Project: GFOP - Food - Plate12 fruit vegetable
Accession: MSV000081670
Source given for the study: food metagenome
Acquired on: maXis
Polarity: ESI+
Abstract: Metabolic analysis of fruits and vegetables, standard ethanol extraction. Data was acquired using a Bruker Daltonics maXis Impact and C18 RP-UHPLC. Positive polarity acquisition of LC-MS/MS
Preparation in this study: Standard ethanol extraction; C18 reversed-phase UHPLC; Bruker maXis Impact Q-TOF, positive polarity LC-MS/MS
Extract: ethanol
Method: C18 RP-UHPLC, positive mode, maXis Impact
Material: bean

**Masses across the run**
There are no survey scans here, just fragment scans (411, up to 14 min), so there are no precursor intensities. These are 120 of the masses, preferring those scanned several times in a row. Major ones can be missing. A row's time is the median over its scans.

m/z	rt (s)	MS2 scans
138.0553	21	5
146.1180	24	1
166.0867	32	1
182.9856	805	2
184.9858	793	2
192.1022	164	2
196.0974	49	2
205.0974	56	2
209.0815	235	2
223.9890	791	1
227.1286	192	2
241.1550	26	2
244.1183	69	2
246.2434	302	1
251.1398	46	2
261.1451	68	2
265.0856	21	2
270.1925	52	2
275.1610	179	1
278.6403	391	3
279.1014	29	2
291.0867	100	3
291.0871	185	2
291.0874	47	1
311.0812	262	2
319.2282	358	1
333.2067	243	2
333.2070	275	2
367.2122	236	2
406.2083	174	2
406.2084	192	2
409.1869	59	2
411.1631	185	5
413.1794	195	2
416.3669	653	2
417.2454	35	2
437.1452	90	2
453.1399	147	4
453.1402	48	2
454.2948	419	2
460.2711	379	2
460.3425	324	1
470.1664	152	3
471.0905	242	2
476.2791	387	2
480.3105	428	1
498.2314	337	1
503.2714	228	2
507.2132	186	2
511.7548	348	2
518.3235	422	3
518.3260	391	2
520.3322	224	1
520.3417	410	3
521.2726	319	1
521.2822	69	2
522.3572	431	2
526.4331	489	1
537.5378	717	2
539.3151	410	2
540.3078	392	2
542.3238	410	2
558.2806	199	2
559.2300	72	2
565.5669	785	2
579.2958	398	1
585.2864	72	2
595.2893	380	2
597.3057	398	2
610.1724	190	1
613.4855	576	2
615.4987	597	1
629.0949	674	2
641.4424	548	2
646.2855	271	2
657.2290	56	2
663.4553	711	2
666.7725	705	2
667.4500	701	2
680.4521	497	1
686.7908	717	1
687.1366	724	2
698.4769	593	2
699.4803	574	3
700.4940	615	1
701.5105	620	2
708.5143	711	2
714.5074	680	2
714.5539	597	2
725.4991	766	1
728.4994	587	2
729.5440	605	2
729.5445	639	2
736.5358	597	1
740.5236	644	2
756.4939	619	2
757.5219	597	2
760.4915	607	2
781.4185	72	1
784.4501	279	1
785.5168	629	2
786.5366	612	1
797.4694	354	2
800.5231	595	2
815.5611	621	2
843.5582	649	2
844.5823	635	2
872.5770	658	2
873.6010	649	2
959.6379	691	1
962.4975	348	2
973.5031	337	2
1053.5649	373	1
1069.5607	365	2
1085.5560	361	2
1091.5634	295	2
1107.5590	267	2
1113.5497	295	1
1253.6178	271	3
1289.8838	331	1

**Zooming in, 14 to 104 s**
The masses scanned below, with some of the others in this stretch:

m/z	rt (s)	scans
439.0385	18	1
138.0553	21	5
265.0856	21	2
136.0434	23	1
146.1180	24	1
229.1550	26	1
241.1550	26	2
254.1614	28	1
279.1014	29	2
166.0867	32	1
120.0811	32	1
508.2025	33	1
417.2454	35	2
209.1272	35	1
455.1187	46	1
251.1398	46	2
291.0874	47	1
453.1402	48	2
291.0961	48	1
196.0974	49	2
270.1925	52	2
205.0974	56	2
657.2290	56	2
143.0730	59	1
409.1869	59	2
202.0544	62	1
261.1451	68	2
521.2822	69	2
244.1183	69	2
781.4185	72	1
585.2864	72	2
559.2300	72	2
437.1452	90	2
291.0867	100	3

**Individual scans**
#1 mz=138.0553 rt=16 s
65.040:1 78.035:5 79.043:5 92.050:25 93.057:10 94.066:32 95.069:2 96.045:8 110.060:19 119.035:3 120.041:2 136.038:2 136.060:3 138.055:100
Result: Ion formula C7H8NO2+; adduct and structure open. Confidence 1.00. Class: Pyridines and derivatives.
Peaks:
  138.055 C7H8NO2+ precursor
  110.060 C6H8NO+ loss of CO
  96.045 C5H6NO+ loss of C2H2O
  94.066 C6H8N+ loss of CO2
  93.057 C6H7N+•
  92.050 C6H6N+ loss of CH2O2
  79.043 C5H5N+•
  78.035 C5H4N+ loss of C2H4O2

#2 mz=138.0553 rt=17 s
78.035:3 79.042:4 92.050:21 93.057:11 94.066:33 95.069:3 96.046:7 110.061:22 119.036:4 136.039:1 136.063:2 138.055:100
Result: Ion formula C7H8NO2+; adduct and structure open. Confidence 1.00.
Peaks:
  138.055 C7H8NO2+ precursor
  110.061 C6H8NO+ loss of CO
  96.046 C5H6NO+ loss of C2H2O
  94.066 C6H8N+ loss of CO2
  93.057 C6H7N+•
  92.050 C6H6N+ loss of CH2O2
  79.042 C5H5N+•
  78.035 C5H4N+ loss of C2H4O2

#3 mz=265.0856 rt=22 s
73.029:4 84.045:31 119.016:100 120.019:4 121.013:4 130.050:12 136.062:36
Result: Likely Glutamyl-S-methylcysteine, CSCC(NC(=O)CCC(N)C(=O)O)C(=O)O (C9H16N2O5S, [M+H]+). Confidence 0.71. Class: Carboxylic acids and derivatives.
Peaks:
  130.050 C5H8NO3+ from *C(=O)CCC(N)C(=O)O
  121.013 C3H5O5+
  119.016 C4H7O2S+ from *C(CSC)C(=O)O
  84.045 C4H6NO+
  73.029 C3H5O2+
Possible structures for C9H16N2O5S [M+H]+ (probability):
  71% Glutamyl-S-methylcysteine, CSCC(NC(=O)CCC(N)C(=O)O)C(=O)O
  29% none of these

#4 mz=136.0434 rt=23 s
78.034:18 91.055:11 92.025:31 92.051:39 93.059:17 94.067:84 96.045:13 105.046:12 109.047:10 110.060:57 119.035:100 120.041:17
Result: No formula scored well. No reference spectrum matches.

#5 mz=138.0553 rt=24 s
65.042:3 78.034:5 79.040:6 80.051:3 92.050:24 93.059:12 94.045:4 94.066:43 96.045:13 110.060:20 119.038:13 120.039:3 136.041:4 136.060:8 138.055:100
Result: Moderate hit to Trigonelline, C[n+]1cccc(C(=O)[O-])c1; C7H7NO2 as [M+H]+. The formula is firmer than the structure. Compound class: Organoheterocyclic compounds > Pyridines and derivatives.
Peaks:
  138.055 C7H8NO2+ precursor
  110.060 C6H8NO+ loss of CO
  96.045 C5H6NO+ loss of C2H2O
  94.066 C6H8N+ loss of CO2
  92.050 C6H6N+ loss of CH2O2
  78.034 C5H4N+ loss of C2H4O2

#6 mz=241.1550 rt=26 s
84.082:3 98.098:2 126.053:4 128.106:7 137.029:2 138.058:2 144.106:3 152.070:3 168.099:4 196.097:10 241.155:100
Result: Best ion formula, uncertain: C12H21N2O3+. The call may need more than this one scan.

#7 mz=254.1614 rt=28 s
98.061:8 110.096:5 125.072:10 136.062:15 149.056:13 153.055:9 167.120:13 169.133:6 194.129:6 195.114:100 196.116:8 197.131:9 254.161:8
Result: [M+H]+ of C11H19N5O2; a weak lead is Verpacamide A, NC(N)=NCCCC1NC(=O)C2CCCN2C1=O or something close to it. Confidence 0.64. Class: Carboxylic acids and derivatives.
Peaks:
  254.161 C11H20N5O2+ precursor
  195.114 C10H15N2O2+ loss of CH5N3
  194.129 C10H16N3O+ loss of CH4N2O
  136.062 C5H6N5+
  125.072 C6H9N2O+
  110.096 C7H12N+

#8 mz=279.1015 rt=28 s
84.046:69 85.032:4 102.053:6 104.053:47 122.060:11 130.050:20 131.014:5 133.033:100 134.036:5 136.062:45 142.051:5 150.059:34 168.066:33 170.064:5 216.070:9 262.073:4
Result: Tentative: gamma-Glutamylmethionine (C10H18N2O5S, [M+H]+), CSCCC(N=C(O)CCC(N)C(=O)O)C(=O)O, or a close isomer. (Organic acids and derivatives / Carboxylic acids and derivatives).
Peaks:
  216.070 C9H14NO3S+ loss of CH5NO2
  170.064 C8H12NOS+
  168.066 C8H10NO3+
  150.059 C5H12NO2S+
  133.033 C5H9O2S+
  130.050 C5H8NO3+
  122.060 C7H8NO+
  104.053 C4H10NS+

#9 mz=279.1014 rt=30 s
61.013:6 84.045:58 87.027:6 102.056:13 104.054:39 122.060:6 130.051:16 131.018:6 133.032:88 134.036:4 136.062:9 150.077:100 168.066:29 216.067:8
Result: Ion formula C10H19N2O5S+; adduct and structure open. Confidence 1.00. Class: Carboxylic acids and derivatives.
Peaks:
  168.066 C8H10NO3+
  136.062 C4H10NO4+
  133.032 C5H9O2S+
  130.051 C5H8NO3+
  122.060 C7H8NO+
  104.054 C4H10NS+
  102.056 C4H8NO2+
  87.027 C4H7S+
  84.045 C4H6NO+

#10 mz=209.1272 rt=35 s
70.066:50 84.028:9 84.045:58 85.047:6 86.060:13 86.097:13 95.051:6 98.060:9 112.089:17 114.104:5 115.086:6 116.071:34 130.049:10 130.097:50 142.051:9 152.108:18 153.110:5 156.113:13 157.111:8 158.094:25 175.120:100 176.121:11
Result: Small ions: 116.071 C5H10NO2+, 115.086 C5H11N2O+, 86.097 C5H12N+, 86.060 C4H8NO+, 84.045 C4H6NO+, 70.066 C4H8N+. Often a marker: 84.045 (glutamate or glutamine fragment), 70.066 (proline immonium); isomers are possible. No formula scored well. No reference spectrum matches.

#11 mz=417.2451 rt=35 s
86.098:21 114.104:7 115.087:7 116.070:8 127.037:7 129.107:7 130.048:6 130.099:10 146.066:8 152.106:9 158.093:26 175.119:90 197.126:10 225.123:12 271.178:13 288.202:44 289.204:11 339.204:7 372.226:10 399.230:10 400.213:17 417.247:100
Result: C17H33N6O6+; most likely C17H32N6O6 as [M+H]+. No structure assigned. Confidence 0.86.
Peaks:
  417.247 C17H33N6O6+ precursor
  372.226 C16H30N5O5+ loss of CH3NO
  339.204 C16H27N4O4+ loss of CH6N2O2
  288.202 C12H26N5O3+
  175.119 C6H15N4O2+
  158.093 C6H12N3O2+
  152.106 C7H12N4+•
  116.070 C5H10NO2+
  115.087 C5H11N2O+

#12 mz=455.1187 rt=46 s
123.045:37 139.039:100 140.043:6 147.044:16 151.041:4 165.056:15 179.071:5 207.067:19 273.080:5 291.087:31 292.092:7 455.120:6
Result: C20H23O12+; most likely C20H22O12 as [M+H]+. No structure assigned. Confidence 0.72.
Peaks:
  455.120 C20H23O12+ precursor
  291.087 C15H15O6+
  207.067 C11H11O4+
  179.071 C10H11O3+
  165.056 C9H9O3+
  147.044 C9H7O2+
  139.039 C7H7O3+
  123.045 C7H7O2+

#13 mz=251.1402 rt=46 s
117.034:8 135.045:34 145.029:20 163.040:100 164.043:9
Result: Likely Caffeoyl putrescin, NCCCCNC(=O)C=Cc1ccc(O)c(O)c1 (C13H18N2O3, [M+H]+). Confidence 0.88. Class: Cinnamic acids and derivatives.
Peaks:
  163.040 C9H7O3+ caffeoyl acylium
  135.045 C8H7O2+ from *C=Cc1ccc(O)c(O)c1
  117.034 C8H5O+
Possible structures for C13H18N2O3 [M+H]+ (probability):
  88% Caffeoyl putrescin, NCCCCNC(=O)C=Cc1ccc(O)c(O)c1
  12% none of these

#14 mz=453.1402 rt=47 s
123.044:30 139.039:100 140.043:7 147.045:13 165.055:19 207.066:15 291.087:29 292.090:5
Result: [M+H]+ of C21H24O11; a weak lead is Catechin 7-O-glucopyranoside, OCC1OC(Oc2cc(O)c3c(c2)OC(c2ccc(O)c(O)c2)C(O)C3)C(O)C(O)C1O or something close to it. Confidence 0.53. Class: Flavonoids.
Peaks:
  291.087 C15H15O6+
  207.066 C11H11O4+
  165.055 C9H9O3+
  147.045 C9H7O2+
  139.039 C7H7O3+
  123.044 C7H7O2+
Possible structures for C21H24O11 [M+H]+ (probability):
  31% Catechin 7-O-glucopyranoside, OCC1OC(Oc2cc(O)c3c(c2)OC(c2ccc(O)c(O)c2)C(O)C3)C(O)C(O)C1O
  17% Catechin-5-O-glucoside, OCC1OC(Oc2cc(O)cc3c2CC(O)C(c2ccc(O)c(O)c2)O3)C(O)C(O)C1O
  7% Catechin 4'-O-glucopyranoside, OCC1OC(Oc2ccc(C3Oc4cc(O)cc(O)c4CC3O)cc2O)C(O)C(O)C1O
  5% Catechin 3'-glucoside, OCC1OC(Oc2cc(C3Oc4cc(O)cc(O)c4CC3O)ccc2O)C(O)C(O)C1O
  40% none of these

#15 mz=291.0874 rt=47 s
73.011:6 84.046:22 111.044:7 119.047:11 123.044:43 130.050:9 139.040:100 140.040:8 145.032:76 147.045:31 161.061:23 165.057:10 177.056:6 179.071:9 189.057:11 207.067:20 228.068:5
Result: [M+H]+ of C15H14O6; a weak lead is epicatechin, Oc1cc(O)c2c(c1)OC(c1ccc(O)c(O)c1)C(O)C2 or something close to it. Confidence 0.66.
Peaks:
  207.067 C11H11O4+ loss of C4H4O2
  179.071 C10H11O3+
  177.056 C10H9O3+
  161.061 C10H9O2+
  147.045 C9H7O2+
  139.040 C7H7O3+
  123.044 C7H7O2+
  111.044 C6H7O2+
Possible structures for C15H14O6 [M+H]+ (probability):
  46% epicatechin, Oc1cc(O)c2c(c1)OC(c1ccc(O)c(O)c1)C(O)C2
  12% Oc1cc(O)c(CC2OC2c2ccc(O)c(O)c2)c(O)c1
  4% 2-(2,3-dihydroxyphenyl)-3,4-dihydro-2H-chromene-3,5,7-triol, Oc1cc(O)c2c(c1)OC(c1cccc(O)c1O)C(O)C2
  38% none of these

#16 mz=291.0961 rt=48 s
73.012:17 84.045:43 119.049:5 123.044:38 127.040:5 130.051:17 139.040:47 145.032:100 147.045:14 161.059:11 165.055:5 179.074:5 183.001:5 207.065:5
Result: Small ions: 139.040 C7H7O3+, 130.051 C5H8NO3+, 84.045 C4H6NO+. Often a marker: 84.045 (glutamate or glutamine fragment); isomers are possible. No formula scored well. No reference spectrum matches.

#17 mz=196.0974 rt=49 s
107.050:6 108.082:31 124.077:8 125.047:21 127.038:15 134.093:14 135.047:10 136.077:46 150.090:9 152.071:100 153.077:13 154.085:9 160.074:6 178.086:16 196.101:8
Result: Ion formula C10H14NO3+; adduct and structure open. Confidence 0.99.
Peaks:
  178.086 C10H12NO2+ loss of H2O
  152.071 C8H10NO2+ loss of C2H4O
  125.047 C6H7NO2+•
  124.077 C7H10NO+ loss of C3H4O2
  108.082 C7H10N+ loss of C3H4O3
  107.050 C7H7O+ loss of C3H7NO2

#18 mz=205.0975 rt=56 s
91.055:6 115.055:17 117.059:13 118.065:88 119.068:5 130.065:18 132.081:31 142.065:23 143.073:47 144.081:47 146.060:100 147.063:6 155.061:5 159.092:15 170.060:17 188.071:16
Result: C11H12N2O2, seen as [M+H]+. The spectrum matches Tryptophan, NC(Cc1c[nH]c2ccccc12)C(=O)O (MSI level 2). Belongs to Organoheterocyclic compounds > Indoles and derivatives.
Peaks:
  188.071 C11H10NO2+ loss of NH3
  170.060 C11H8NO+ loss of H2O + NH3
  159.092 C10H11N2+ tryptophan immonium
  146.060 C9H8NO+ loss of C2H5NO
  144.081 C10H10N+ loss of CH3NO2
  143.073 C10H9N+•
  142.065 C10H8N+ loss of CH5NO2
  132.081 C9H10N+ from *Cc1c[nH]c2ccccc12
  130.065 C9H8N+ indolylmethyl (quinolinium)
  118.065 C8H8N+ from *c1c[nH]c2ccccc12
  115.055 C9H7+ loss of C2H6N2O2
  91.055 C7H7+

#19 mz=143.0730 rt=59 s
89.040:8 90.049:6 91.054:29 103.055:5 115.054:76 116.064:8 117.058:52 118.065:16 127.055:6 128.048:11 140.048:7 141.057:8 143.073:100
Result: Mass differences fit 3 H2O to 89.040. Small ions: 127.055 C10H7+, 115.054 C9H7+, 103.055 C8H7+. No formula scored well. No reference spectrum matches.

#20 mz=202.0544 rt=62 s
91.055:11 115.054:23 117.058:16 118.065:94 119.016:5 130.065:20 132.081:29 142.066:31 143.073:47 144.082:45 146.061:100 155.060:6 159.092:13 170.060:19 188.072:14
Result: Small ions: 130.065 C9H8N+, 91.055 C7H7+. Often a marker: 130.065 (indole methylene); isomers are possible. No formula scored well. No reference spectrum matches.

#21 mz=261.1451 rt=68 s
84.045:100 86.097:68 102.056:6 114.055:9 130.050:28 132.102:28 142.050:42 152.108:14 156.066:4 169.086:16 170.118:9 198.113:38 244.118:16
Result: gamma-Glutamylleucine, CC(C)CC(NC(=O)CCC(N)C(=O)O)C(=O)O or a close isomer (C11H20N2O5, [M+H]+). Confidence 0.91. Class: Carboxylic acids and derivatives.
Peaks:
  244.118 C11H18NO5+ loss of NH3
  198.113 C10H16NO3+ loss of CH5NO2
  170.118 C9H16NO2+ loss of C2H5NO3
  169.086 C9H13O3+ loss of C2H8N2O2
  156.066 C7H10NO3+
  152.108 C9H14NO+
  142.050 C6H8NO3+
  132.102 C6H14NO2+
  130.050 C5H8NO3+
  114.055 C5H8NO2+
  102.056 C4H8NO2+
  86.097 C5H12N+
  84.045 C4H6NO+
Possible structures for C11H20N2O5 [M+H]+ (probability):
  48% gamma-Glutamylleucine, CC(C)CC(NC(=O)CCC(N)C(=O)O)C(=O)O
  5% gamma-Glu-Ile, CCC(C)C(NC(=O)CCC(N)C(=O)O)C(=O)O
  4% CC(C)CC(NC(CCC(N)=O)C(=O)O)C(=O)O
  3% Glu-Leu, CC(C)CC(NC(=O)C(N)CCC(=O)O)C(=O)O
  40% none of these

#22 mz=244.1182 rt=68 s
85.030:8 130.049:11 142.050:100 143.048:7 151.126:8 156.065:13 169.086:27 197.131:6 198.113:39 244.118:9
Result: Appears at about the same time as scan 21, and together they fit one molecule, C11H20N2O5, as [M+H]+ there and [M+H-NH3]+ here. The ion is then C11H18NO5+.
Peaks:
  244.118 C11H18NO5+ precursor
  198.113 C10H16NO3+ loss of CH2O2
  169.086 C9H13O3+ loss of C2H5NO2
  156.065 C7H10NO3+ loss of C4H8O2
  142.050 C6H8NO3+
Possible structures (probability):
  33% CC(C)CC(C(=O)O)N1CC(C(=O)O)CC1=O as [M+H]+
  4% CC(C)CC(C(=O)O)N1C(=O)CCC1C(=O)O as [M+H]+ (in silico)
  3% Leucinopine, CC(C)CC(NC(CCC(=O)O)C(=O)O)C(=O)O as [M+H-H2O]+
  60% none of these

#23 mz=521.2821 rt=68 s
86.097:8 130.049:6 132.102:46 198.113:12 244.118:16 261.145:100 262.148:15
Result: Comes out with scan 21, and the two masses fit one molecule, C11H20N2O5, as [M+H]+ there and [2M+H]+ here. The ion is then C22H41N4O10+.
Peaks:
  261.145 C11H21N2O5+
  244.118 C11H18NO5+
  198.113 C10H16NO3+
  132.102 C6H14NO2+
  130.049 C5H8NO3+
  86.097 C5H12N+

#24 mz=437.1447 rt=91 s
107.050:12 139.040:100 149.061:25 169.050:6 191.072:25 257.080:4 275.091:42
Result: [M+H]+ of C21H24O10; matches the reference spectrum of O(c1cc(O)c2c(c1)OC(c1ccc(O)cc1)C(O)C2)C1OC(CO)C(O)C(O)C1O. Isomers are not excluded. Belongs to Phenylpropanoids and polyketides / Flavonoids.
Peaks:
  275.091 C15H15O5+
  257.080 C15H13O4+
  169.050 C8H9O4+
  149.061 C9H9O2+
  139.040 C7H7O3+
  107.050 C7H7O+

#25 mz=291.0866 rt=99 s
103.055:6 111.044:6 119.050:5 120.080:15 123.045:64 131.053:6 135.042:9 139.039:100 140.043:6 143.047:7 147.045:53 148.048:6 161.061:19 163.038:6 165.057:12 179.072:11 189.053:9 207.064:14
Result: C15H14O6, seen as [M+H]+. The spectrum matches epicatechin, Oc1cc(O)c2c(c1)OC(c1ccc(O)c(O)c1)C(O)C2 (MSI level 2). The spectrum does not separate it from 3`,4,4`,5,7-Pentahydroxyflavan (Oc1cc(O)c2c(c1)OC(c1ccc(O)c(O)c1)CC2O).
Peaks:
  179.072 C10H11O3+
  161.061 C10H9O2+
  147.045 C9H7O2+
  139.039 C7H7O3+
  123.045 C7H7O2+
  111.044 C6H7O2+

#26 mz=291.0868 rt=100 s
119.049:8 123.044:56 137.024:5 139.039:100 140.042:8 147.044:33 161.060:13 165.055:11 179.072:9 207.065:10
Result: [M+H]+ of epicatechin (C15H14O6); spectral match. c1(O)ccc(C2Oc3cc(O)cc(O)c3CC2O)cc1O Could also be 3`,4,4`,5,7-Pentahydroxyflavan (Oc1cc(O)c2c(c1)OC(c1ccc(O)c(O)c1)CC2O). Belongs to Flavonoids.
Peaks:
  207.065 C11H11O4+ loss of C4H4O2
  165.055 C9H9O3+
  161.060 C10H9O2+
  147.044 C9H7O2+
  139.039 C7H7O3+
  137.024 C7H5O3+
  123.044 C7H7O2+
  119.049 C8H7O+

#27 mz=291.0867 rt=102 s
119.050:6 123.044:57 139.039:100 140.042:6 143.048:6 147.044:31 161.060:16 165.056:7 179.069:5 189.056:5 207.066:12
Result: [M+H]+ of epicatechin (C15H14O6); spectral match. c1cc(C2Oc3cc(O)cc(O)c3CC2O)cc(O)c1O The isomer 3`,4,4`,5,7-Pentahydroxyflavan (Oc1cc(O)c2c(c1)OC(c1ccc(O)c(O)c1)CC2O) fits about as well. (Flavonoids).
Peaks:
  207.066 C11H11O4+ loss of C4H4O2
  189.056 C11H9O3+
  165.056 C9H9O3+
  161.060 C10H9O2+
  147.044 C9H7O2+
  139.039 C7H7O3+
  123.044 C7H7O2+
  119.050 C8H7O+

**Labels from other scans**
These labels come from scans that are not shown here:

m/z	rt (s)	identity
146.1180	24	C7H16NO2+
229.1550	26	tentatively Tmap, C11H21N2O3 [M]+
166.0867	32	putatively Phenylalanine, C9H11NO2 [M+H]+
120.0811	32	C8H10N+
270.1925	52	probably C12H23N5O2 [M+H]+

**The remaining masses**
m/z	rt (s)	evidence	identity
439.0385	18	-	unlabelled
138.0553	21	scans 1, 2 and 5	tentatively Trigonelline or an isomer, C7H7NO2 [M+H]+
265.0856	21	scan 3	likely Glutamyl-S-methylcysteine, C9H16N2O5S [M+H]+
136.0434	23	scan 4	unlabelled
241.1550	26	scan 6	tentatively C12H21N2O3+
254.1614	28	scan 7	tentatively Verpacamide A or an isomer, C11H19N5O2 [M+H]+
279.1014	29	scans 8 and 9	tentatively gamma-Glutamylmethionine or an isomer, C10H18N2O5S [M+H]+
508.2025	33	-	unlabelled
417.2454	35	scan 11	probably C17H32N6O6 [M+H]+
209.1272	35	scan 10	unlabelled
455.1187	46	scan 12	probably C20H22O12 [M+H]+
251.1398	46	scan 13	likely Caffeoyl putrescin, C13H18N2O3 [M+H]+
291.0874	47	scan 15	tentatively epicatechin or an isomer, C15H14O6 [M+H]+
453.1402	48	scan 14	tentatively Catechin 7-O-glucopyranoside or an isomer, C21H24O11 [M+H]+
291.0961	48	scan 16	unlabelled
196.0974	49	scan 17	C10H14NO3+
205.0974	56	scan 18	putatively Tryptophan, C11H12N2O2 [M+H]+
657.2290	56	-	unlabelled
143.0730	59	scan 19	unlabelled
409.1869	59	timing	probably [2M+H]+ of the molecule that gives 205.0974 (putatively Tryptophan)
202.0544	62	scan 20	unlabelled
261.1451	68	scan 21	gamma-Glutamylleucine or an isomer, C11H20N2O5 [M+H]+
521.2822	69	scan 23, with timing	probably [2M+H]+ of the molecule that gives 261.1451 (gamma-Glutamylleucine or an isomer)
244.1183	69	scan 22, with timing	probably [M+H-NH3]+ of the molecule that gives 261.1451 (gamma-Glutamylleucine or an isomer)
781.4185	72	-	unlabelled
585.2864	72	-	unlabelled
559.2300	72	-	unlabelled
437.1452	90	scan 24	putatively OCC1OC(Oc2cc(O)c3c(c2)OC(c2ccc(O)cc2)C(O)C3)C(O)C(O)C1O or an isomer, C21H24O10 [M+H]+
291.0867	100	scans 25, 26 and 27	putatively epicatechin or an isomer, C15H14O6 [M+H]+

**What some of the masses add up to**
- At 56 s, 2 masses probably come from one molecule, putatively Tryptophan (C11H12N2O2): 205.0974 [M+H]+ and 409.1869 [2M+H]+.
- At 68 s, 3 masses probably come from one molecule, gamma-Glutamylleucine or an isomer (C11H20N2O5): 261.1451 [M+H]+, 521.2822 [2M+H]+ and 244.1183 [M+H-NH3]+.